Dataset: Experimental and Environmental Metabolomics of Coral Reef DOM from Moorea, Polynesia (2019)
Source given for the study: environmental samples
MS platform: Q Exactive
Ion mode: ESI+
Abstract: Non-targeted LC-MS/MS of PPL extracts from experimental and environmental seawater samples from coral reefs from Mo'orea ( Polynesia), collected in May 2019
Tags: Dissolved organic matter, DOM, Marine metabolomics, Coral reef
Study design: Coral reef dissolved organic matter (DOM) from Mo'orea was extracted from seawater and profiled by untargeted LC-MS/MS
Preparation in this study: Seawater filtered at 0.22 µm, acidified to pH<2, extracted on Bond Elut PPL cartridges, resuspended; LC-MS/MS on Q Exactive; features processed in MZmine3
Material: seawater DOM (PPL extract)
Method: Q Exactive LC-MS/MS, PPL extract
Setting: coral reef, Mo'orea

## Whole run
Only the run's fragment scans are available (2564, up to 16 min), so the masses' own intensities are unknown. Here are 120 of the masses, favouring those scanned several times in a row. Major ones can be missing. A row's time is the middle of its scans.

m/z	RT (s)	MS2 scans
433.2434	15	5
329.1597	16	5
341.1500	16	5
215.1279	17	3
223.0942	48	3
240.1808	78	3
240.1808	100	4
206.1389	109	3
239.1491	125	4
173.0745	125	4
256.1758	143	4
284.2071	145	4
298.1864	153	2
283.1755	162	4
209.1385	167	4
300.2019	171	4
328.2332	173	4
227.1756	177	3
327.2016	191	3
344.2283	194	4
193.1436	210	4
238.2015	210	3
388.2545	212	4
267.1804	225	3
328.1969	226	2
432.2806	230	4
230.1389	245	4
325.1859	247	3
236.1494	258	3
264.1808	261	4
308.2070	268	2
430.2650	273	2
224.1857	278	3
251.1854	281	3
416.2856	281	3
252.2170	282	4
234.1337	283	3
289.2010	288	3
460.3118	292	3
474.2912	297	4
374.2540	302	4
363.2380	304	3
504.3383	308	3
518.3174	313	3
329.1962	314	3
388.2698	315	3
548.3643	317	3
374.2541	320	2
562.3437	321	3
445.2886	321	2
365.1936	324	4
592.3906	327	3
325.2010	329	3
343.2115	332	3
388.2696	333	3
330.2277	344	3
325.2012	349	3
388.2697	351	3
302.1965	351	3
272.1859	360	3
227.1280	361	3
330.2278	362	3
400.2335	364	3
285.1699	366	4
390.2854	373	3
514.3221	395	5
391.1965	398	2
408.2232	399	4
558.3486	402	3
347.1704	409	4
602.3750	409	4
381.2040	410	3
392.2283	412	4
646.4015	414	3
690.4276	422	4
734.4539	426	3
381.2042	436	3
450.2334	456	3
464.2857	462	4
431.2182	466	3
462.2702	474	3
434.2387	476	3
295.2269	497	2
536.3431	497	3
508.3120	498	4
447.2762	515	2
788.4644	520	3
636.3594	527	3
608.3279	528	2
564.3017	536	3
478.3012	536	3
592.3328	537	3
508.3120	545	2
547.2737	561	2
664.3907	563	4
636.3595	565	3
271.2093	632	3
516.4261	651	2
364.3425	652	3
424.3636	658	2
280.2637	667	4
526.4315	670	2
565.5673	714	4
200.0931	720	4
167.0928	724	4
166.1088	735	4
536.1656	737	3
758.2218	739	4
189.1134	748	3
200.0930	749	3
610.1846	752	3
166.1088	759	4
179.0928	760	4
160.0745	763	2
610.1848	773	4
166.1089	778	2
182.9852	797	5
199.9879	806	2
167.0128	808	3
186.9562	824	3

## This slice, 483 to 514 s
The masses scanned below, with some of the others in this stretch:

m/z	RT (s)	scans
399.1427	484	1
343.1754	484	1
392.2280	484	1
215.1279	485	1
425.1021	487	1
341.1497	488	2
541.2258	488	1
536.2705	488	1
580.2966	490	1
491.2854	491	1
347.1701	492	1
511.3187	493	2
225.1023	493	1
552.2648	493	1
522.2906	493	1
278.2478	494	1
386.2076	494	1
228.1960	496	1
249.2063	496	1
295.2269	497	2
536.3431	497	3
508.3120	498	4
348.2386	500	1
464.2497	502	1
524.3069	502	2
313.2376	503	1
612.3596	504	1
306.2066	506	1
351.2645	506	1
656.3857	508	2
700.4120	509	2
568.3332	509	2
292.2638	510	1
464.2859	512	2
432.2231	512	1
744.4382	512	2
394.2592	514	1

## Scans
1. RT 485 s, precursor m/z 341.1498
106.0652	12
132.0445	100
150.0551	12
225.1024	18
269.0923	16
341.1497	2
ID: Ion formula C19H21N2O4+; adduct and structure open. (p = 0.99).
Annotated peaks:
106.0652 C7H8N+
132.0445 C8H6NO+
150.0551 C8H8NO2+
225.1024 C14H13N2O+
269.0923 C15H13N2O3+ (loss of C4H8O)
341.1497 C19H21N2O4+ precursor

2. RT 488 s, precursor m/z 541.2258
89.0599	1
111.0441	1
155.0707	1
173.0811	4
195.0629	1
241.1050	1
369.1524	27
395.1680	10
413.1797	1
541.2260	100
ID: Ion C24H38NaO12+, likely [M+Na]+ of C24H38O12; structure open. (p = 1.00).
Candidates for C24H38O12 [M+Na]+, with the chance of each:
O=C(O)CCCCC(=O)OCCOC(=O)CCCCCCC(=O)OCCOC(=O)CCCCC(=O)O (in silico), p=0.15
something else, p=0.85
Annotated peaks:
155.0707 C8H11O3+
173.0811 C8H13O4+
369.1524 C16H26NaO8+
395.1680 C18H28NaO8+
541.2260 C24H38NaO12+ precursor

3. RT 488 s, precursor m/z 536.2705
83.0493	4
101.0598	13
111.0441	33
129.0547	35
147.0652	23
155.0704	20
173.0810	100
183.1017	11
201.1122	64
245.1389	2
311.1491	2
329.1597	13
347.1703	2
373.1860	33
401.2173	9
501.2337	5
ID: Comes out with scan 2, and the two masses fit one molecule, C24H38O12, as [M+Na]+ there and [M+NH4]+ here. That would make the ion C24H42NO12+.
Annotated peaks:
83.0493 C5H7O+
101.0598 C5H9O2+
111.0441 C6H7O2+
147.0652 C6H11O4+
155.0704 C8H11O3+
173.0810 C8H13O4+
183.1017 C10H15O3+
201.1122 C10H17O4+
329.1597 C16H25O7+
373.1860 C18H29O8+
401.2173 C20H33O8+
501.2337 C24H37O11+ (loss of H2O + NH3)

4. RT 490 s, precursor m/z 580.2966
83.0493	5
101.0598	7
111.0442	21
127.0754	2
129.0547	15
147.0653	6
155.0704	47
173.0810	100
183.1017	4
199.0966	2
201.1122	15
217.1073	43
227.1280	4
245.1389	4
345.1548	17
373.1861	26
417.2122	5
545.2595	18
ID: Ion C26H46NO13+, likely [M+NH4]+ of C26H42O13; structure open. (p = 0.97).
Annotated peaks:
83.0493 C5H7O+
101.0598 C5H9O2+
111.0442 C6H7O2+
147.0653 C6H11O4+
155.0704 C8H11O3+
173.0810 C8H13O4+
201.1122 C10H17O4+
217.1073 C10H17O5+
345.1548 C16H25O8+
373.1861 C18H29O8+
417.2122 C20H33O9+
545.2595 C26H41O12+ (loss of H2O + NH3)

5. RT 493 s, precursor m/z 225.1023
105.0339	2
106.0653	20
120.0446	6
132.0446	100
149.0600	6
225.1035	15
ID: Ion formula C14H13N2O+; adduct and structure open. (p = 1.00).
Annotated peaks:
106.0653 C7H8N+
120.0446 C7H6NO+
132.0446 C8H6NO+ (loss of C6H7N)
225.1035 C14H13N2O+ precursor

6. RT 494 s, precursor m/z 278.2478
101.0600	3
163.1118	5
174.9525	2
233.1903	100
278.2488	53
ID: Ion formula C18H32NO+; adduct and structure open. (p = 1.00).
Annotated peaks:
163.1118 C11H15O+
233.1903 C16H25O+ (loss of C2H7N)
278.2488 C18H32NO+ precursor

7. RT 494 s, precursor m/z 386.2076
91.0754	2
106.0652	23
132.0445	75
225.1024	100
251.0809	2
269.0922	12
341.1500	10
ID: Ion formula C21H28N3O4+; adduct and structure open. (p = 0.92). Class: Benzene and substituted derivatives.
Annotated peaks:
106.0652 C7H8N+
132.0445 C8H6NO+
225.1024 C14H13N2O+
269.0922 C15H13N2O3+
341.1500 C19H21N2O4+ (loss of C2H7N)

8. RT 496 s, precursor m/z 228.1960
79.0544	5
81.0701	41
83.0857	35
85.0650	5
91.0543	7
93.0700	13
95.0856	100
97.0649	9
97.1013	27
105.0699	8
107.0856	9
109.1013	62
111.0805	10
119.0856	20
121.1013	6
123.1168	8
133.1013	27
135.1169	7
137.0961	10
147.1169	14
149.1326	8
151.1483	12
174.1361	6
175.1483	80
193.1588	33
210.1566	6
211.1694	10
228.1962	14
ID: Ion formula C13H26NO2+; adduct and structure open. (p = 1.00). Class: Fatty Acyls.
Annotated peaks:
79.0544 C6H7+
81.0701 C6H9+
83.0857 C6H11+
85.0650 C5H9O+
91.0543 C7H7+
93.0700 C7H9+
95.0856 C7H11+
97.0649 C6H9O+
97.1013 C7H13+
105.0699 C8H9+
107.0856 C8H11+
109.1013 C8H13+
111.0805 C7H11O+
119.0856 C9H11+
121.1013 C9H13+
123.1168 C9H15+
133.1013 C10H13+
135.1169 C10H15+
147.1169 C11H15+
149.1326 C11H17+
151.1483 C11H19+ (loss of C2H7NO2)
175.1483 C13H19+ (loss of 2 H2O + NH3)
193.1588 C13H21O+ (loss of H2O + NH3)
211.1694 C13H23O2+ (loss of NH3)
228.1962 C13H26NO2+ precursor

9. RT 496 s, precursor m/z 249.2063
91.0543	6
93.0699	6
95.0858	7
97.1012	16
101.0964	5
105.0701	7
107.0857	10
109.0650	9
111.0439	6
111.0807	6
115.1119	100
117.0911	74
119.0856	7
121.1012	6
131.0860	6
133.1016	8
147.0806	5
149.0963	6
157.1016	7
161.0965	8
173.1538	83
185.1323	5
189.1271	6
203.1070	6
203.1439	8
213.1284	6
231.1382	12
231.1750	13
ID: Ion C13H29O4+, likely [M+H]+ of C13H28O4; structure open. (p = 0.97).
Annotated peaks:
91.0543 C7H7+
93.0699 C7H9+
95.0858 C7H11+
97.1012 C7H13+
101.0964 C6H13O+
105.0701 C8H9+
107.0857 C8H11+
109.0650 C7H9O+
111.0807 C7H11O+
115.1119 C7H15O+
117.0911 C6H13O2+
119.0856 C9H11+
121.1012 C9H13+
133.1016 C10H13+
173.1538 C10H21O2+ (loss of C3H8O2)

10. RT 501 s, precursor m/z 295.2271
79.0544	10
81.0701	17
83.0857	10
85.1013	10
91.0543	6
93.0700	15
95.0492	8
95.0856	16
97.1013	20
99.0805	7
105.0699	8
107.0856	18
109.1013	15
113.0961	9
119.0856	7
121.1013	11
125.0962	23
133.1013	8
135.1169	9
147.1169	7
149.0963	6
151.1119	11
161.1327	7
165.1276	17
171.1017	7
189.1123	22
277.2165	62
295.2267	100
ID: Ion formula C18H31O3+; adduct and structure open. (p = 1.00).
Annotated peaks:
79.0544 C6H7+
81.0701 C6H9+
83.0857 C6H11+
85.1013 C6H13+
91.0543 C7H7+
93.0700 C7H9+
95.0492 C6H7O+
95.0856 C7H11+
97.1013 C7H13+
99.0805 C6H11O+
105.0699 C8H9+
107.0856 C8H11+
109.1013 C8H13+
113.0961 C7H13O+
119.0856 C9H11+
121.1013 C9H13+
125.0962 C8H13O+
133.1013 C10H13+
135.1169 C10H15+
147.1169 C11H15+
149.0963 C10H13O+
151.1119 C10H15O+
161.1327 C12H17+
165.1276 C11H17O+
171.1017 C9H15O3+
277.2165 C18H29O2+ (loss of H2O)
295.2267 C18H31O3+ precursor

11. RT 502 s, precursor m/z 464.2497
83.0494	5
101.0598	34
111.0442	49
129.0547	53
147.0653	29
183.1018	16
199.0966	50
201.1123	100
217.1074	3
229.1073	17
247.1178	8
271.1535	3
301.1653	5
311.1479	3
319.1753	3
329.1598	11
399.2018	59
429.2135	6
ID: Ion C21H38NO10+, likely [M+NH4]+ of C21H34O10; structure open. (p = 0.91).
Annotated peaks:
83.0494 C5H7O+
101.0598 C5H9O2+
111.0442 C6H7O2+
147.0653 C6H11O4+
183.1018 C10H15O3+
199.0966 C10H15O4+
201.1123 C10H17O4+
229.1073 C11H17O5+
247.1178 C11H19O6+
301.1653 C15H25O6+
329.1598 C16H25O7+
399.2018 C20H31O8+
429.2135 C21H33O9+ (loss of H2O + NH3)

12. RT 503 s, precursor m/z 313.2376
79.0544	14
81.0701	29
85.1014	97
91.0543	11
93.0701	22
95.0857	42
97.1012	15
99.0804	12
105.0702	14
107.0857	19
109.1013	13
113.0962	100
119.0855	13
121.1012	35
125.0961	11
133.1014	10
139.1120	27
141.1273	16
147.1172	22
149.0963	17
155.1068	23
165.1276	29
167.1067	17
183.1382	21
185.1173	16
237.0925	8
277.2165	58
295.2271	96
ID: Ion formula C18H33O4+; adduct and structure open. (p = 0.99).
Candidates for C18H32O4 [M+H]+, with the chance of each:
10,12-dioxooctadecanoic acid, CCCCCCC(=O)CC(=O)CCCCCCCCC(=O)O, p=0.13
something else, p=0.87
Annotated peaks:
79.0544 C6H7+
81.0701 C6H9+
85.1014 C6H13+
91.0543 C7H7+
93.0701 C7H9+
95.0857 C7H11+
97.1012 C7H13+
99.0804 C6H11O+
105.0702 C8H9+
107.0857 C8H11+
109.1013 C8H13+
113.0962 C7H13O+
119.0855 C9H11+
121.1012 C9H13+
125.0961 C8H13O+
133.1014 C10H13+
139.1120 C9H15O+
141.1273 C9H17O+
147.1172 C11H15+
149.0963 C10H13O+
155.1068 C9H15O2+
165.1276 C11H17O+
167.1067 C10H15O2+
183.1382 C11H19O2+
185.1173 C10H17O3+
277.2165 C18H29O2+ (loss of 2 H2O)
295.2271 C18H31O3+ (loss of H2O)

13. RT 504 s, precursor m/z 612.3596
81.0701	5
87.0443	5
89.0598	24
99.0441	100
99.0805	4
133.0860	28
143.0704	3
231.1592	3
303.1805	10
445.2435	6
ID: Ion C28H54NO13+, likely [M+NH4]+ of C28H50O13; structure open. (p = 0.97).
Annotated peaks:
81.0701 C6H9+
87.0443 C4H7O2+
89.0598 C4H9O2+
99.0441 C5H7O2+
99.0805 C6H11O+
133.0860 C6H13O3+
303.1805 C15H27O6+

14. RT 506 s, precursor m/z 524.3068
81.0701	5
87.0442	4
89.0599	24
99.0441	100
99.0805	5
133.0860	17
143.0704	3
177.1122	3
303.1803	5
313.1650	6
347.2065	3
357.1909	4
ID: Ion C24H46NO11+, likely [M+NH4]+ of C24H42O11; structure open. (p = 0.98).
Annotated peaks:
81.0701 C6H9+
89.0599 C4H9O2+
99.0441 C5H7O2+
99.0805 C6H11O+
133.0860 C6H13O3+
303.1803 C15H27O6+

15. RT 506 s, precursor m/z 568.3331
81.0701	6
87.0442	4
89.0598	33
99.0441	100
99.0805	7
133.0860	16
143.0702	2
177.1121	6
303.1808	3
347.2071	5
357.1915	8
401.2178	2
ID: Ion C26H50NO12+, likely [M+NH4]+ of C26H46O12; structure open. (p = 0.98).
Annotated peaks:
81.0701 C6H9+
87.0442 C4H7O2+
89.0598 C4H9O2+
99.0441 C5H7O2+
99.0805 C6H11O+
133.0860 C6H13O3+
177.1121 C8H17O4+
347.2071 C17H31O7+

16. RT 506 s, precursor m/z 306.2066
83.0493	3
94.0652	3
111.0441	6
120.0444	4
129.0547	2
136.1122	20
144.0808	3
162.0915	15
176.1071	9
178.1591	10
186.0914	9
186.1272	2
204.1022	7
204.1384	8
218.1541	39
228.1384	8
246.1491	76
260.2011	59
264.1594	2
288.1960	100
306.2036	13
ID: Ion formula C18H28NO3+; adduct and structure open. (p = 1.00).
Annotated peaks:
111.0441 C6H7O2+
120.0444 C7H6NO+
136.1122 C9H14N+
162.0915 C10H12NO+
176.1071 C11H14NO+
178.1591 C12H20N+
204.1022 C12H14NO2+
204.1384 C13H18NO+
218.1541 C14H20NO+ (loss of C4H8O2)
228.1384 C15H18NO+
246.1491 C15H20NO2+ (loss of C3H8O)
260.2011 C17H26NO+ (loss of CH2O2)
288.1960 C18H26NO2+ (loss of H2O)
306.2036 C18H28NO3+ precursor

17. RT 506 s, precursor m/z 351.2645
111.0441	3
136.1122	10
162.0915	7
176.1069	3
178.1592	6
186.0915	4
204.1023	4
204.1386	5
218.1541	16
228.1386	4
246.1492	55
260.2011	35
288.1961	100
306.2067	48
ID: Candidate ion formulas, none certain: C20H35N2O3+ 0.36. Losses from the precursor: C2H7N to 306.2067, C3H9NO2 to 260.2011. Fragments with one fitting formula: 136.1122 C9H14N+.

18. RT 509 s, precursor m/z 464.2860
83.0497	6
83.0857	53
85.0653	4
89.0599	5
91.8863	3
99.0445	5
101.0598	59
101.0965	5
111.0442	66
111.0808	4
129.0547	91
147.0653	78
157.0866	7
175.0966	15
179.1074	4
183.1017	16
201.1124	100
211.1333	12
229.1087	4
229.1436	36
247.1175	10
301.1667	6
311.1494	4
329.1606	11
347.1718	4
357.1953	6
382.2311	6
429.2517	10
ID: Ion C22H42NO9+, likely [M+NH4]+ of C22H38O9; structure open. (p = 0.97).
Annotated peaks:
83.0497 C5H7O+
83.0857 C6H11+
89.0599 C4H9O2+
99.0445 C5H7O2+
101.0598 C5H9O2+
101.0965 C6H13O+
111.0442 C6H7O2+
147.0653 C6H11O4+
157.0866 C8H13O3+
175.0966 C8H15O4+
179.1074 C11H15O2+
183.1017 C10H15O3+
201.1124 C10H17O4+
211.1333 C12H19O3+
229.1436 C12H21O4+
247.1175 C11H19O6+

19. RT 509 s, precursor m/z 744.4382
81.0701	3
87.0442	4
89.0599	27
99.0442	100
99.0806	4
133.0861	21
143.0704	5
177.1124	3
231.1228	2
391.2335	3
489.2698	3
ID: Ion C34H66NO16+, likely [M+NH4]+ of C34H62O16; structure open. (p = 0.99).
Annotated peaks:
87.0442 C4H7O2+
89.0599 C4H9O2+
99.0442 C5H7O2+
99.0806 C6H11O+
133.0861 C6H13O3+
143.0704 C7H11O3+

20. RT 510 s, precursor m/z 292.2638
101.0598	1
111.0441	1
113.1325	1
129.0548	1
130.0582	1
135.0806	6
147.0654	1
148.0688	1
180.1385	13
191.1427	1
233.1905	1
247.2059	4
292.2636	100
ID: Ion C19H34NO+, likely [M+H]+ of C19H33NO; structure open. (p = 0.97). Class: Benzene and substituted derivatives.
Annotated peaks:
113.1325 C8H17+
135.0806 C9H11O+
180.1385 C11H18NO+
233.1905 C16H25O+ (loss of C3H9N)
247.2059 C17H27O+ (loss of C2H7N)
292.2636 C19H34NO+ precursor

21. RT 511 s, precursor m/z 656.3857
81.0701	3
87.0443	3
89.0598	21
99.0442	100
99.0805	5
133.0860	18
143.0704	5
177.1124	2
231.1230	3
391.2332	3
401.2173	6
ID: Ion C30H58NO14+, likely [M+NH4]+ of C30H54O14; structure open. (p = 0.99).
Annotated peaks:
89.0598 C4H9O2+
99.0442 C5H7O2+
99.0805 C6H11O+
133.0860 C6H13O3+
143.0704 C7H11O3+

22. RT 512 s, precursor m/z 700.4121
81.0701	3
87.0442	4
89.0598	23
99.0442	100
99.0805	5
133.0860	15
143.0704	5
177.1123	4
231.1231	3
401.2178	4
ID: Ion C32H62NO15+, likely [M+NH4]+ of C32H58O15; structure open. (p = 0.99).
Annotated peaks:
87.0442 C4H7O2+
89.0598 C4H9O2+
99.0442 C5H7O2+
99.0805 C6H11O+
133.0860 C6H13O3+
143.0704 C7H11O3+
177.1123 C8H17O4+

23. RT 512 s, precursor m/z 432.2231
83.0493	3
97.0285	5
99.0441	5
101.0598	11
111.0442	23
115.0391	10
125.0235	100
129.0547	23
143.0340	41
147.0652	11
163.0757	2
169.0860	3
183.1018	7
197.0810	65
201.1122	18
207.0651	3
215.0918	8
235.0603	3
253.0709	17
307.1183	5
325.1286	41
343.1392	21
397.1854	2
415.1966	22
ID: Ion C20H34NO9+, likely [M+NH4]+ of C20H30O9; structure open. (p = 0.98).
Annotated peaks:
97.0285 C5H5O2+
99.0441 C5H7O2+
101.0598 C5H9O2+
111.0442 C6H7O2+
115.0391 C5H7O3+
125.0235 C6H5O3+
143.0340 C6H7O4+
147.0652 C6H11O4+
183.1018 C10H15O3+
197.0810 C10H13O4+
201.1122 C10H17O4+
215.0918 C10H15O5+
343.1392 C16H23O8+ (loss of C4H11NO)
415.1966 C20H31O9+ (loss of NH3)

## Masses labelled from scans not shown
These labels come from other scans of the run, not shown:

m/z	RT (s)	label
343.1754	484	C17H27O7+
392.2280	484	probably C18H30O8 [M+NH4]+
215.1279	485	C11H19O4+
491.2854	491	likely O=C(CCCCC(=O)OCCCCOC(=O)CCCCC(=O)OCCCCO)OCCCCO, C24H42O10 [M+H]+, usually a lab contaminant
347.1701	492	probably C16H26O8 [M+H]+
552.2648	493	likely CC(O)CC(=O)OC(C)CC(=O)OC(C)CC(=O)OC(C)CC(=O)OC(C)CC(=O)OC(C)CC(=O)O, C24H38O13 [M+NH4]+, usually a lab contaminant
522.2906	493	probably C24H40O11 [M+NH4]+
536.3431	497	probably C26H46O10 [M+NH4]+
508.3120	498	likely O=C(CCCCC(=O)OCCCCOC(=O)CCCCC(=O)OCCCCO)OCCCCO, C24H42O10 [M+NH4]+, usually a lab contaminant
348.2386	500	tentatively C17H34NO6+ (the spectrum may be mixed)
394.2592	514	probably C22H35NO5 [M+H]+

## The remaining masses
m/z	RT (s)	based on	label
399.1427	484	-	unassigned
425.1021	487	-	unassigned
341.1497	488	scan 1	C19H21N2O4+
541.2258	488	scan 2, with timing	probably [M+Na]+ of the molecule that gives 536.2705 (C24H38O12)
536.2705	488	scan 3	probably C24H38O12 [M+NH4]+
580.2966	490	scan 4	probably C26H42O13 [M+NH4]+
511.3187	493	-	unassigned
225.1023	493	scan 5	C14H13N2O+
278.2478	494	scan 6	C18H32NO+
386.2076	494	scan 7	C21H28N3O4+
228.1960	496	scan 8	C13H26NO2+
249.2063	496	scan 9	probably C13H28O4 [M+H]+
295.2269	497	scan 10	C18H31O3+
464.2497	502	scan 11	probably C21H34O10 [M+NH4]+
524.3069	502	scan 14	probably C24H42O11 [M+NH4]+, in a PEG-type series, so probably a contaminant
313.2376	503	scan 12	C18H33O4+
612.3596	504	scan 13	probably C28H50O13 [M+NH4]+, in a PEG-type series, so probably a contaminant
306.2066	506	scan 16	C18H28NO3+
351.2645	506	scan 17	unassigned
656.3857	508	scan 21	probably C30H54O14 [M+NH4]+, in a PEG-type series, so probably a contaminant
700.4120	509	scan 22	probably C32H58O15 [M+NH4]+, in a PEG-type series, so probably a contaminant
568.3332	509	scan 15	probably C26H46O12 [M+NH4]+, in a PEG-type series, so probably a contaminant
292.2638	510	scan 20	probably C19H33NO [M+H]+
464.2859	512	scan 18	probably C22H38O9 [M+NH4]+
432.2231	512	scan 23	probably C20H30O9 [M+NH4]+
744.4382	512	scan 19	probably C34H62O16 [M+NH4]+, in a PEG-type series, so probably a contaminant

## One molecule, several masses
- At 488 s, 2 masses probably come from one molecule, C24H38O12: 536.2705 [M+NH4]+ and 541.2258 [M+Na]+.